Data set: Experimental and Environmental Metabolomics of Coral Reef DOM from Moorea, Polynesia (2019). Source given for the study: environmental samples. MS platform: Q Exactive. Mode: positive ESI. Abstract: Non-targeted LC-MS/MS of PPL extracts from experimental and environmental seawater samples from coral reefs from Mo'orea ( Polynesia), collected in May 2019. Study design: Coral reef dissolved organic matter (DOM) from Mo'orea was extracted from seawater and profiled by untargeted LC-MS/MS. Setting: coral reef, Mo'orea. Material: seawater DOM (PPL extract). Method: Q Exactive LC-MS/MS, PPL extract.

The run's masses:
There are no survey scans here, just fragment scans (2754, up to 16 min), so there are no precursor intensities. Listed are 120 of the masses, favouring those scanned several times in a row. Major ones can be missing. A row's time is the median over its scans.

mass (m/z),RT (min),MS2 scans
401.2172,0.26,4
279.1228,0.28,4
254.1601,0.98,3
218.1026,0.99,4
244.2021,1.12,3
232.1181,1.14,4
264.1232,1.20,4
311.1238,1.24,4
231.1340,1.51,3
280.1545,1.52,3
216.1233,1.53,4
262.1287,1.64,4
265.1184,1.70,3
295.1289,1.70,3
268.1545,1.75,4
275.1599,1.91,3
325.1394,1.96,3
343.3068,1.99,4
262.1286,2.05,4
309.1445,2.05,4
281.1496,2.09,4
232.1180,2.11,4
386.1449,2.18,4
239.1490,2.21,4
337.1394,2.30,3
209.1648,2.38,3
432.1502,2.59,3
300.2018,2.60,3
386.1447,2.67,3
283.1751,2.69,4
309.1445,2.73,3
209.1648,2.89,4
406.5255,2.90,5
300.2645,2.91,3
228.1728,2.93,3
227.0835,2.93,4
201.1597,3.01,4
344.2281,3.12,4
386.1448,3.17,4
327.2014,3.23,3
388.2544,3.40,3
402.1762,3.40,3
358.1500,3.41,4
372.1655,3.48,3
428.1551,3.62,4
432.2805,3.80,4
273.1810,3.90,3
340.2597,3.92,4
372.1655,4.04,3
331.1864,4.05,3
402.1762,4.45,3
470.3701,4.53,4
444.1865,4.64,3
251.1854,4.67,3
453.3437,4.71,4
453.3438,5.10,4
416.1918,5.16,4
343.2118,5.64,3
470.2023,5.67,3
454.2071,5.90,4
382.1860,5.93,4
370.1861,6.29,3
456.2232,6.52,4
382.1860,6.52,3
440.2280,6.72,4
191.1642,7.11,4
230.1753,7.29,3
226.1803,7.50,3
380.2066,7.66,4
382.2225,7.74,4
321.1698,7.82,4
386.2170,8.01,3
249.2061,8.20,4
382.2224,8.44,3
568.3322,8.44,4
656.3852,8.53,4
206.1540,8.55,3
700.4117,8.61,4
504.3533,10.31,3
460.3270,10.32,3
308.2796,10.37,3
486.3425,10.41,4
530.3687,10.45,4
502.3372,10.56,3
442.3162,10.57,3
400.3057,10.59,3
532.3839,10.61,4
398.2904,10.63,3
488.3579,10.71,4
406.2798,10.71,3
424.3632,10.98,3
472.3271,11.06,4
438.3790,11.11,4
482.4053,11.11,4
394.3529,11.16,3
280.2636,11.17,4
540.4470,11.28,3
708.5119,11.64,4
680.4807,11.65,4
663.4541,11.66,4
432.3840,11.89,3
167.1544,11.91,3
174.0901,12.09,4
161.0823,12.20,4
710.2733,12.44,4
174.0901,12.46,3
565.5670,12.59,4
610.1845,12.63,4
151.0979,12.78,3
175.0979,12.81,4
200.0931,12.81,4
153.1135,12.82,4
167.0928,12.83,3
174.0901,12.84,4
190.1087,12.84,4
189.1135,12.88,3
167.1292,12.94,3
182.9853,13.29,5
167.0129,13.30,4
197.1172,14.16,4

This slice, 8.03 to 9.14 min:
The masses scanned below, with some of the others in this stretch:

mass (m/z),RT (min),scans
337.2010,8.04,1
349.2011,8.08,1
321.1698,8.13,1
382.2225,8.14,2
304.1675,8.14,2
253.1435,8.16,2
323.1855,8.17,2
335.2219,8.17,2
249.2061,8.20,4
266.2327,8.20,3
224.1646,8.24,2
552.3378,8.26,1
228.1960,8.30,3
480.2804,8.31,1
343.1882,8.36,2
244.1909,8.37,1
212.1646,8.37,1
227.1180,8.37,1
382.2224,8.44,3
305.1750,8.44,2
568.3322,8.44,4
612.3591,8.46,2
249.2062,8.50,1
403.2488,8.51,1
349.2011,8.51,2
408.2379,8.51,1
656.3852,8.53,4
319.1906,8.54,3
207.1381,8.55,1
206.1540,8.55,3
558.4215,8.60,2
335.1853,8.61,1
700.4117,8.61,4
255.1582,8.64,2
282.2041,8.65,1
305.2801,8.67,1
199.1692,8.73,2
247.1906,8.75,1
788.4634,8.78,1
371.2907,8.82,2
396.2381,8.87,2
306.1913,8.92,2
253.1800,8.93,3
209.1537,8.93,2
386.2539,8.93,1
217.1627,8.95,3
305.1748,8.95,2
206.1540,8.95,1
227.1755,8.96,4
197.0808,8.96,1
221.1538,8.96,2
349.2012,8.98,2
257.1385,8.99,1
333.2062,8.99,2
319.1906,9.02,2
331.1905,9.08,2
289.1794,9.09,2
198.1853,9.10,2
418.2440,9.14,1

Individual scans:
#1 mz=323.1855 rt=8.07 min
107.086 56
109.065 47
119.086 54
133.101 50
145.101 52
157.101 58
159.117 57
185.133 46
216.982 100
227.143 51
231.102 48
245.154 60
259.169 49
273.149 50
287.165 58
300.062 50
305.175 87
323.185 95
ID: Likely formula C18H26O5 ([M+H]+, ion C18H27O5+). Confidence 0.83.
Assigned peaks: 107.086 C8H11+ | 109.065 C7H9O+ | 119.086 C9H11+ | 133.101 C10H13+ | 145.101 C11H13+ | 157.101 C12H13+ | 159.117 C12H15+ | 185.133 C14H17+ | 227.143 C16H19O+ | 245.154 C16H21O2+ (C2H6O3 lost) | 259.169 C17H23O2+ (CH2O2 + H2O lost) | 273.149 C17H21O3+ | 287.165 C18H23O3+ (2 H2O lost) | 305.175 C18H25O4+ (H2O lost) | 323.185 C18H27O5+ (precursor)
Possible structures for C18H26O5 [M+H]+ (probability): COC(=O)C12CC3(C)CC(O)(C1)CC(C(C)=C(C)C(=O)O)(C3)C2, p=0.06 | COC12CCC3(CO1)C1CCCC(O)C1CC1OC(=O)C2(C)C13, p=0.04 | CC=CCC1C(=O)OC2OC3(C)CCC4C(C)CCC1C24OO3, p=0.04 | not listed, p=0.86

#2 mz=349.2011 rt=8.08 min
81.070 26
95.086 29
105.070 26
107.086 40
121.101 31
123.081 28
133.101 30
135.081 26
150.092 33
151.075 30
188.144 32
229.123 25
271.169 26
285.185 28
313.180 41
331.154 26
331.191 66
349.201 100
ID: Likely formula C20H28O5 ([M+H]+, ion C20H29O5+). Confidence 0.83.
Assigned peaks: 81.070 C6H9+ | 95.086 C7H11+ | 105.070 C8H9+ | 107.086 C8H11+ | 121.101 C9H13+ | 123.081 C8H11O+ | 133.101 C10H13+ | 135.081 C9H11O+ | 151.075 C9H11O2+ | 229.123 C15H17O2+ | 271.169 C18H23O2+ (C2H6O3 lost) | 285.185 C19H25O2+ (CH2O2 + H2O lost) | 313.180 C20H25O3+ (2 H2O lost) | 331.191 C20H27O4+ (H2O lost) | 349.201 C20H29O5+ (precursor)
Possible structures for C20H28O5 [M+H]+ (probability): CC1=CC2C(C(O)C(O)C(C)=CC34OC3(CC(C)C4O)C1=O)C2(C)C, p=0.04 | CC(C)C12C=C3C(O)CC4C5(C)CCC(OC5=O)C4(C)C3(CC1)OO2, p=0.04 | Trichoaurantianolide C, C=C1COC2C3C(=O)CC(C(C)C)C3(C)CC(O)C3(C)CC(=O)OC123, p=0.03 | not listed, p=0.89

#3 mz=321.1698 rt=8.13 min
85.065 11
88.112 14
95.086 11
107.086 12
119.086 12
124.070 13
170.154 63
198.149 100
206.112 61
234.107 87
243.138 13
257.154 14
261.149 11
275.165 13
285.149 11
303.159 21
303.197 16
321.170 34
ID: Composition C18H25O5+; not identified further. This scan alone may not settle the call. Some main peaks are unassigned, so the spectrum may be mixed.

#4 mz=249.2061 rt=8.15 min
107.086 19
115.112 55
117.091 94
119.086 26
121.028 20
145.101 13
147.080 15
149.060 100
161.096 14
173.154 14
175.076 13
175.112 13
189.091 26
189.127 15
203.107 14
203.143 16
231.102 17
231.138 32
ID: Likely formula C13H28O4 ([M+H]+, ion C13H29O4+).

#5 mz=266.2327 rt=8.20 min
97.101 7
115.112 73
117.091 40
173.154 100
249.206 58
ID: Elutes with scan 4, and together they fit one molecule, C13H28O4, as [M+H]+ there and [M+NH4]+ here. Likely Tri(propylene glycol) butyl ether, CCCCOCC(C)OCC(C)OCC(C)O (C13H28O4, [M+NH4]+). Confidence 0.71. Class: Organooxygen compounds.
Assigned peaks: 97.101 C7H13+ | 115.112 C7H15O+ (piece *C(C)COCCCC) | 117.091 C6H13O2+ (piece *CC(C)OCC(C)O) | 173.154 C10H21O2+ (piece *C(C)COC(C)COCCCC) | 249.206 C13H29O4+ (NH3 lost)
Possible structures for C13H28O4 [M+NH4]+ (probability): Tri(propylene glycol) butyl ether, CCCCOCC(C)OCC(C)OCC(C)O, p=0.71 | 3-[3-(3-butoxypropoxy)propoxy]propan-1-ol, CCCCOCCCOCCCOCCCO, p=0.08 | not listed, p=0.21

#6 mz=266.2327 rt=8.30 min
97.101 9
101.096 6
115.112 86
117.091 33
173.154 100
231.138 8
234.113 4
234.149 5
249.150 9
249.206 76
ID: Elutes with scan 4, and the two masses fit one molecule, C13H28O4, as [M+H]+ there and [M+NH4]+ here. Tentatively Tri(propylene glycol) butyl ether, CCCCOCC(C)OCC(C)OCC(C)O (C13H28O4, [M+NH4]+). Confidence 0.69. Class: Organooxygen compounds.
Assigned peaks: 97.101 C7H13+ | 101.096 C6H13O+ | 115.112 C7H15O+ | 117.091 C6H13O2+ | 173.154 C10H21O2+ | 249.206 C13H29O4+ (NH3 lost)
Possible structures for C13H28O4 [M+NH4]+ (probability): Tri(propylene glycol) butyl ether, CCCCOCC(C)OCC(C)OCC(C)O, p=0.69 | 3-[3-(3-butoxypropoxy)propoxy]propan-1-ol, CCCCOCCCOCCCOCCCO, p=0.08 | not listed, p=0.23

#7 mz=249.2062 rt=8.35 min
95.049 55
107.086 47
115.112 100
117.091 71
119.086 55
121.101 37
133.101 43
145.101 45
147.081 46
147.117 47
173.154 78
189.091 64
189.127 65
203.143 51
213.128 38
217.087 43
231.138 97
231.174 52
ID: Appears at about the same time as scan 5, and together they fit one molecule, C13H28O4, as [M+NH4]+ there and [M+H]+ here. That would make the ion C13H29O4+.

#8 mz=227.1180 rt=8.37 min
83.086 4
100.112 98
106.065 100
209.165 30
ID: Best ion formula, uncertain: C14H15N2O+.

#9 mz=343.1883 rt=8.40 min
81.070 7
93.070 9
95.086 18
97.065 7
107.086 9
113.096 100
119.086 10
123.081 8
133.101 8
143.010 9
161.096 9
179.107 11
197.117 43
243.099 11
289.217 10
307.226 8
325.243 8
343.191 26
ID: Best ion formula, uncertain: C14H32O7P+. Confidence 0.75.
Assigned peaks: 81.070 C6H9+ | 93.070 C7H9+ | 95.086 C7H11+ | 97.065 C6H9O+ | 107.086 C8H11+ | 113.096 C7H13O+ | 119.086 C9H11+ | 123.081 C8H11O+ | 133.101 C10H13+ | 143.010 C2H8O5P+ | 161.096 C11H13O+ | 179.107 C11H15O2+ | 197.117 C11H17O3+ | 243.099 C8H20O6P+ | 343.191 C14H32O7P+ (precursor)

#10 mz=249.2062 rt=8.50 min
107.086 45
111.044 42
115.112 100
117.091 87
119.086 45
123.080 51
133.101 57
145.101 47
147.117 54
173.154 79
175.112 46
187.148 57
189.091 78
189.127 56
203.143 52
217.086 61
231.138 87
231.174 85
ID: Likely formula C13H28O4 ([M+H]+, ion C13H29O4+).

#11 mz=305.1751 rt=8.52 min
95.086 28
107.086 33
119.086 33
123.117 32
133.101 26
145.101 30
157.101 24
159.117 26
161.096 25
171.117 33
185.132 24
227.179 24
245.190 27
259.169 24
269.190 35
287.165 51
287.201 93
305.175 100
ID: Composition C18H25O4+; not identified further. Confidence 1.00.
Assigned peaks: 95.086 C7H11+ | 107.086 C8H11+ | 119.086 C9H11+ | 123.117 C9H15+ | 133.101 C10H13+ | 145.101 C11H13+ | 157.101 C12H13+ | 159.117 C12H15+ | 161.096 C11H13O+ | 171.117 C13H15+ | 185.132 C14H17+ | 227.179 C17H23+ (CH2O4 lost) | 259.169 C17H23O2+ (CH2O2 lost) | 287.165 C18H23O3+ (H2O lost) | 305.175 C18H25O4+ (precursor)

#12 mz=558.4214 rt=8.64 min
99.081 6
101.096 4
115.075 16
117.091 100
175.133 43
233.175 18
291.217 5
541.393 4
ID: Tentatively PPG (9), CC(O)COC(C)COC(C)COC(C)COC(C)COC(C)COC(C)COC(C)COC(C)CO (C27H56O10, [M+NH4]+). Confidence 0.66.
Assigned peaks: 99.081 C6H11O+ | 101.096 C6H13O+ | 115.075 C6H11O2+ | 117.091 C6H13O2+ | 175.133 C9H19O3+ | 233.175 C12H25O4+ | 291.217 C15H31O5+ | 541.393 C27H57O10+ (NH3 lost)
Possible structures for C27H56O10 [M+NH4]+ (probability): PPG (9), CC(O)COC(C)COC(C)COC(C)COC(C)COC(C)COC(C)COC(C)COC(C)CO, p=0.66 | not listed, p=0.34

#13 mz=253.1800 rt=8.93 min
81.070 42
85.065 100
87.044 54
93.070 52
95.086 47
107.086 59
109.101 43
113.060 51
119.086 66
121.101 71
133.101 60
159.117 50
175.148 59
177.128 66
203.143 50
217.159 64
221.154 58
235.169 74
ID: Likely formula C15H24O3 ([M+H]+, ion C15H25O3+). Confidence 0.86.
Assigned peaks: 81.070 C6H9+ | 85.065 C5H9O+ | 87.044 C4H7O2+ | 93.070 C7H9+ | 95.086 C7H11+ | 107.086 C8H11+ | 109.101 C8H13+ | 113.060 C6H9O2+ | 119.086 C9H11+ | 121.101 C9H13+ | 133.101 C10H13+ | 159.117 C12H15+ | 175.148 C13H19+ (C2H6O3 lost) | 177.128 C12H17O+ (C3H8O2 lost) | 203.143 C14H19O+ | 217.159 C15H21O+ (2 H2O lost) | 221.154 C14H21O2+ (CH4O lost) | 235.169 C15H23O2+ (H2O lost)

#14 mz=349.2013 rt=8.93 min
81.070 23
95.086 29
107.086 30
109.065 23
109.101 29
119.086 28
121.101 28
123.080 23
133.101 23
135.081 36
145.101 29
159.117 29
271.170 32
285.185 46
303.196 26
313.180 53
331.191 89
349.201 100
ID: Composition C20H29O5+; not identified further. Confidence 1.00.
Assigned peaks: 81.070 C6H9+ | 95.086 C7H11+ | 107.086 C8H11+ | 109.065 C7H9O+ | 109.101 C8H13+ | 119.086 C9H11+ | 121.101 C9H13+ | 123.080 C8H11O+ | 133.101 C10H13+ | 135.081 C9H11O+ | 145.101 C11H13+ | 159.117 C12H15+ | 271.170 C18H23O2+ (C2H6O3 lost) | 285.185 C19H25O2+ (CH2O2 + H2O lost) | 303.196 C19H27O3+ (CH2O2 lost) | 313.180 C20H25O3+ (2 H2O lost) | 331.191 C20H27O4+ (H2O lost) | 349.201 C20H29O5+ (precursor)

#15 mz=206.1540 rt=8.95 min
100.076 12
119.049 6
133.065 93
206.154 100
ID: Likely formula C13H19NO ([M+H]+, ion C13H20NO+). Confidence 0.99. Class: Benzene and substituted derivatives.
Assigned peaks: 100.076 C5H10NO+ | 119.049 C8H7O+ (C5H13N lost) | 133.065 C9H9O+ (C4H11N lost) | 206.154 C13H20NO+ (precursor)

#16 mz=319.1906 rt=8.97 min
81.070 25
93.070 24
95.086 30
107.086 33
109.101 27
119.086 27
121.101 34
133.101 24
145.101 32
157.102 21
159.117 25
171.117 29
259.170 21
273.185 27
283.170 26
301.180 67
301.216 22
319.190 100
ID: Composition C19H27O4+; not identified further. Confidence 1.00.
Assigned peaks: 81.070 C6H9+ | 93.070 C7H9+ | 95.086 C7H11+ | 107.086 C8H11+ | 109.101 C8H13+ | 119.086 C9H11+ | 121.101 C9H13+ | 133.101 C10H13+ | 145.101 C11H13+ | 157.102 C12H13+ | 159.117 C12H15+ | 171.117 C13H15+ | 259.170 C17H23O2+ (C2H4O2 lost) | 273.185 C18H25O2+ (CH2O2 lost) | 283.170 C19H23O2+ (2 H2O lost) | 301.180 C19H25O3+ (H2O lost) | 319.190 C19H27O4+ (precursor)

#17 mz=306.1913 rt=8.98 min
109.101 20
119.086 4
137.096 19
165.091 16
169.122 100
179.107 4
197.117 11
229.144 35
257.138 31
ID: Likely formula C14H24O6 ([M+NH4]+, ion C14H28NO6+). Confidence 1.00. Class: Fatty Acyls.
Assigned peaks: 109.101 C8H13+ | 119.086 C9H11+ | 137.096 C9H13O+ | 165.091 C10H13O2+ | 169.122 C10H17O2+ | 179.107 C11H15O2+ | 197.117 C11H17O3+ | 229.144 C12H21O4+ (C2H7NO2 lost) | 257.138 C13H21O5+

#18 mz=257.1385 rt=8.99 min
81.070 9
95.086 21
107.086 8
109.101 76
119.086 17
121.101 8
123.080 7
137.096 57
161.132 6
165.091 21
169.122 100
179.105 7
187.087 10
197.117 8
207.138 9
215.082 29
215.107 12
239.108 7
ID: Formula candidates: C13H21O5+, score 0.53. If right, neutral C13H20O5, [M+H]+. If C13H21O5+: assigned product ions: 197.117 C11H17O3+, 169.122 C10H17O2+, 165.091 C10H13O2+, 161.132 C12H17+, 137.096 C9H13O+, 123.080 C8H11O+, 121.101 C9H13+, 119.086 C9H11+, 109.101 C8H13+, 107.086 C8H11+, 95.086 C7H11+, 81.070 C6H9+. Mass differences fit C6H10O5 to 95.086.

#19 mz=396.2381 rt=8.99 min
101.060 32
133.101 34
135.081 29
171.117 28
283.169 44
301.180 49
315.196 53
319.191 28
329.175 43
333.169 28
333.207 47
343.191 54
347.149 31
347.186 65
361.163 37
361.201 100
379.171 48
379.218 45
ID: Likely formula C21H30O6 ([M+NH4]+, ion C21H34NO6+). Confidence 0.97.
Assigned peaks: 101.060 C5H9O2+ | 133.101 C10H13+ | 135.081 C9H11O+ | 171.117 C13H15+ | 283.169 C19H23O2+ | 301.180 C19H25O3+ | 315.196 C20H27O3+ | 319.191 C19H27O4+ (C2H7NO2 lost) | 329.175 C20H25O4+ | 333.169 C19H25O5+ | 333.207 C20H29O4+ (CH5NO2 lost) | 343.191 C21H27O4+ (2 H2O + NH3 lost) | 347.186 C20H27O5+ | 361.201 C21H29O5+ (H2O + NH3 lost)

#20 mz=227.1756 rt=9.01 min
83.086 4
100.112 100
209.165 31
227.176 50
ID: Composition C12H23N2O2+; not identified further. Confidence 1.00.
Assigned peaks: 83.086 C6H11+ | 100.112 C6H14N+ | 209.165 C12H21N2O+ (H2O lost) | 227.176 C12H23N2O2+ (precursor)

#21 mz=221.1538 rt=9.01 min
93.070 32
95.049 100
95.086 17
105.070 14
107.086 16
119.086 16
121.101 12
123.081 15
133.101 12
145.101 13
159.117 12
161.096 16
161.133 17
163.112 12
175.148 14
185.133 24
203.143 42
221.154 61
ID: Composition C14H21O2+; not identified further. Confidence 1.00.
Assigned peaks: 93.070 C7H9+ | 95.049 C6H7O+ | 95.086 C7H11+ | 105.070 C8H9+ | 107.086 C8H11+ | 119.086 C9H11+ | 121.101 C9H13+ | 123.081 C8H11O+ (C6H10O lost) | 133.101 C10H13+ (C4H8O2 lost) | 145.101 C11H13+ (C3H8O2 lost) | 159.117 C12H15+ (C2H6O2 lost) | 161.096 C11H13O+ (C3H8O lost) | 161.133 C12H17+ (C2H4O2 lost) | 163.112 C11H15O+ (C3H6O lost) | 175.148 C13H19+ (CH2O2 lost) | 185.133 C14H17+ (2 H2O lost) | 203.143 C14H19O+ (H2O lost) | 221.154 C14H21O2+ (precursor)

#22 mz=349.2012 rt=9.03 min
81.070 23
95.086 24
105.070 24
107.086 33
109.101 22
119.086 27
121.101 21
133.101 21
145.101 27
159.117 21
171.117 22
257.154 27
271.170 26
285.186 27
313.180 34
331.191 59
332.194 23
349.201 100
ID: Composition C20H29O5+; not identified further. Confidence 1.00.
Assigned peaks: 81.070 C6H9+ | 95.086 C7H11+ | 105.070 C8H9+ | 107.086 C8H11+ | 109.101 C8H13+ | 119.086 C9H11+ | 121.101 C9H13+ | 133.101 C10H13+ | 145.101 C11H13+ | 159.117 C12H15+ | 171.117 C13H15+ | 257.154 C17H21O2+ (C3H8O3 lost) | 271.170 C18H23O2+ (C2H6O3 lost) | 285.186 C19H25O2+ (CH2O2 + H2O lost) | 313.180 C20H25O3+ (2 H2O lost) | 331.191 C20H27O4+ (H2O lost) | 349.201 C20H29O5+ (precursor)

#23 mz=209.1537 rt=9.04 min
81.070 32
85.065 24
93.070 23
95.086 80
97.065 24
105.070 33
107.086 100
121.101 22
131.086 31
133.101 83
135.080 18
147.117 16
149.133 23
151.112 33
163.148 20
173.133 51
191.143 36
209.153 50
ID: Composition C13H21O2+; not identified further. Confidence 1.00.
Assigned peaks: 81.070 C6H9+ | 85.065 C5H9O+ | 93.070 C7H9+ | 95.086 C7H11+ | 97.065 C6H9O+ | 105.070 C8H9+ | 107.086 C8H11+ | 121.101 C9H13+ (C4H8O2 lost) | 131.086 C10H11+ | 133.101 C10H13+ (C3H8O2 lost) | 135.080 C9H11O+ (C4H10O lost) | 147.117 C11H15+ (C2H6O2 lost) | 149.133 C11H17+ (C2H4O2 lost) | 151.112 C10H15O+ (C3H6O lost) | 163.148 C12H19+ (CH2O2 lost) | 173.133 C13H17+ (2 H2O lost) | 191.143 C13H19O+ (H2O lost) | 209.153 C13H21O2+ (precursor)

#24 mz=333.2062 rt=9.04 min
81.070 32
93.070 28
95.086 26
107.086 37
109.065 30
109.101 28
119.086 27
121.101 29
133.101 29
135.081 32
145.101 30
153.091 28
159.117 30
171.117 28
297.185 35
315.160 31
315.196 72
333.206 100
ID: Composition C20H29O4+; not identified further. Confidence 1.00.
Assigned peaks: 81.070 C6H9+ | 93.070 C7H9+ | 95.086 C7H11+ | 107.086 C8H11+ | 109.065 C7H9O+ | 109.101 C8H13+ | 119.086 C9H11+ | 121.101 C9H13+ | 133.101 C10H13+ | 135.081 C9H11O+ | 145.101 C11H13+ | 153.091 C9H13O2+ | 159.117 C12H15+ | 171.117 C13H15+ | 297.185 C20H25O2+ (2 H2O lost) | 315.196 C20H27O3+ (H2O lost) | 333.206 C20H29O4+ (precursor)

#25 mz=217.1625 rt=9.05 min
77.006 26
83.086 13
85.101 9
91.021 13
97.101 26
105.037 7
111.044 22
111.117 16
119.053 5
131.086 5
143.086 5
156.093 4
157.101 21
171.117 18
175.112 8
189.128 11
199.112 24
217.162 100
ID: Best ion formula, uncertain: C12H25OS+.

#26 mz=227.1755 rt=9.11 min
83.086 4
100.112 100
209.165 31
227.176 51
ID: Composition C12H23N2O2+; not identified further. Confidence 1.00.
Assigned peaks: 83.086 C6H11+ | 100.112 C6H14N+ | 209.165 C12H21N2O+ (H2O lost) | 227.176 C12H23N2O2+ (precursor)

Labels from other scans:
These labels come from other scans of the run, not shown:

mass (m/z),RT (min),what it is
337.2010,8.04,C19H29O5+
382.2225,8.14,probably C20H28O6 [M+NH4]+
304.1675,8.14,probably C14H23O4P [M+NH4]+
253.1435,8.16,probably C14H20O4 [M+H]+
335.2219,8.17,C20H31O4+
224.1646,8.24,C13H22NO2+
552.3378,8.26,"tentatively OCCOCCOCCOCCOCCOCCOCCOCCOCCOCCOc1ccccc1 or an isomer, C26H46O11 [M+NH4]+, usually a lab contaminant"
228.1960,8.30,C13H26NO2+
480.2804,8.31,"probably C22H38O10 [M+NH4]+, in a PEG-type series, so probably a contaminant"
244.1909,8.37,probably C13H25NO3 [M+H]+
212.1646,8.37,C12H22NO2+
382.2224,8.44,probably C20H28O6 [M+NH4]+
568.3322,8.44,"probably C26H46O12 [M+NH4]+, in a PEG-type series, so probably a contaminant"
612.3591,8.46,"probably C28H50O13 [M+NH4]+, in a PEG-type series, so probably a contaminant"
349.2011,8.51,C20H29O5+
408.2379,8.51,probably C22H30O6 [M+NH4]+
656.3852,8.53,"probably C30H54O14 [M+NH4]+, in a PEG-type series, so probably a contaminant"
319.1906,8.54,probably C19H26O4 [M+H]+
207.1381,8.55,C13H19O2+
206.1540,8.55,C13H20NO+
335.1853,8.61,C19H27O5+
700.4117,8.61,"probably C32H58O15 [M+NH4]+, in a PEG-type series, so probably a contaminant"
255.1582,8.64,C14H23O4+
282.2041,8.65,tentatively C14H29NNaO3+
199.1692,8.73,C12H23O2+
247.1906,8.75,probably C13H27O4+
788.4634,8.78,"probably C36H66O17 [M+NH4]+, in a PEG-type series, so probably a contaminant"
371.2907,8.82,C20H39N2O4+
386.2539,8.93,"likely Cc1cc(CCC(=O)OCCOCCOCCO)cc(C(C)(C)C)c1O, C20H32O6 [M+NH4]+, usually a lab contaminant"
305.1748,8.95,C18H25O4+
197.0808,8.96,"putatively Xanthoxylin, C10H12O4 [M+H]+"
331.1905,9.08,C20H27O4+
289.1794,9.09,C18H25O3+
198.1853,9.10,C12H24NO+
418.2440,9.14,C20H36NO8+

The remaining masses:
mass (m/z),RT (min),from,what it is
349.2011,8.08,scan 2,probably C20H28O5 [M+H]+
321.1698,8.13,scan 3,probably C18H25O5+ (the spectrum may be mixed)
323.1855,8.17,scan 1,probably C18H26O5 [M+H]+
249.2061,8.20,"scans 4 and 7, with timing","probably [M+H]+ of the molecule that gives 266.2327 (likely Tri(propylene glycol) butyl ether), usually a lab contaminant"
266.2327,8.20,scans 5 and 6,"likely Tri(propylene glycol) butyl ether, C13H28O4 [M+NH4]+, usually a lab contaminant"
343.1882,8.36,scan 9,tentatively C14H32O7P+
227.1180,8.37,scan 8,tentatively C14H15N2O+
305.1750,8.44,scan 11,C18H25O4+
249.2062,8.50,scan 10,probably C13H28O4 [M+H]+
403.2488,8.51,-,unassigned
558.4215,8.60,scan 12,"tentatively PPG (9), C27H56O10 [M+NH4]+, usually a lab contaminant"
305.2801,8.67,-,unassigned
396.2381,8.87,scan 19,probably C21H30O6 [M+NH4]+
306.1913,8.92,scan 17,probably C14H24O6 [M+NH4]+
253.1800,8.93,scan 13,probably C15H24O3 [M+H]+
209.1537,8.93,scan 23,C13H21O2+
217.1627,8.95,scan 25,tentatively C12H25OS+
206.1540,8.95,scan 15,probably C13H19NO [M+H]+
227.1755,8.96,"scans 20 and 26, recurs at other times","C12H23N2O2+ (perhaps background, or a peak's tail)"
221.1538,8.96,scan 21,C14H21O2+
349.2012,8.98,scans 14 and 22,C20H29O5+
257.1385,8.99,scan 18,unassigned
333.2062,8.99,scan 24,C20H29O4+
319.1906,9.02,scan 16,C19H27O4+

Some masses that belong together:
- At 8.20 min, 2 masses probably come from one molecule, likely Tri(propylene glycol) butyl ether (C13H28O4), usually a lab contaminant: 266.2327 [M+NH4]+ and 249.2061 [M+H]+.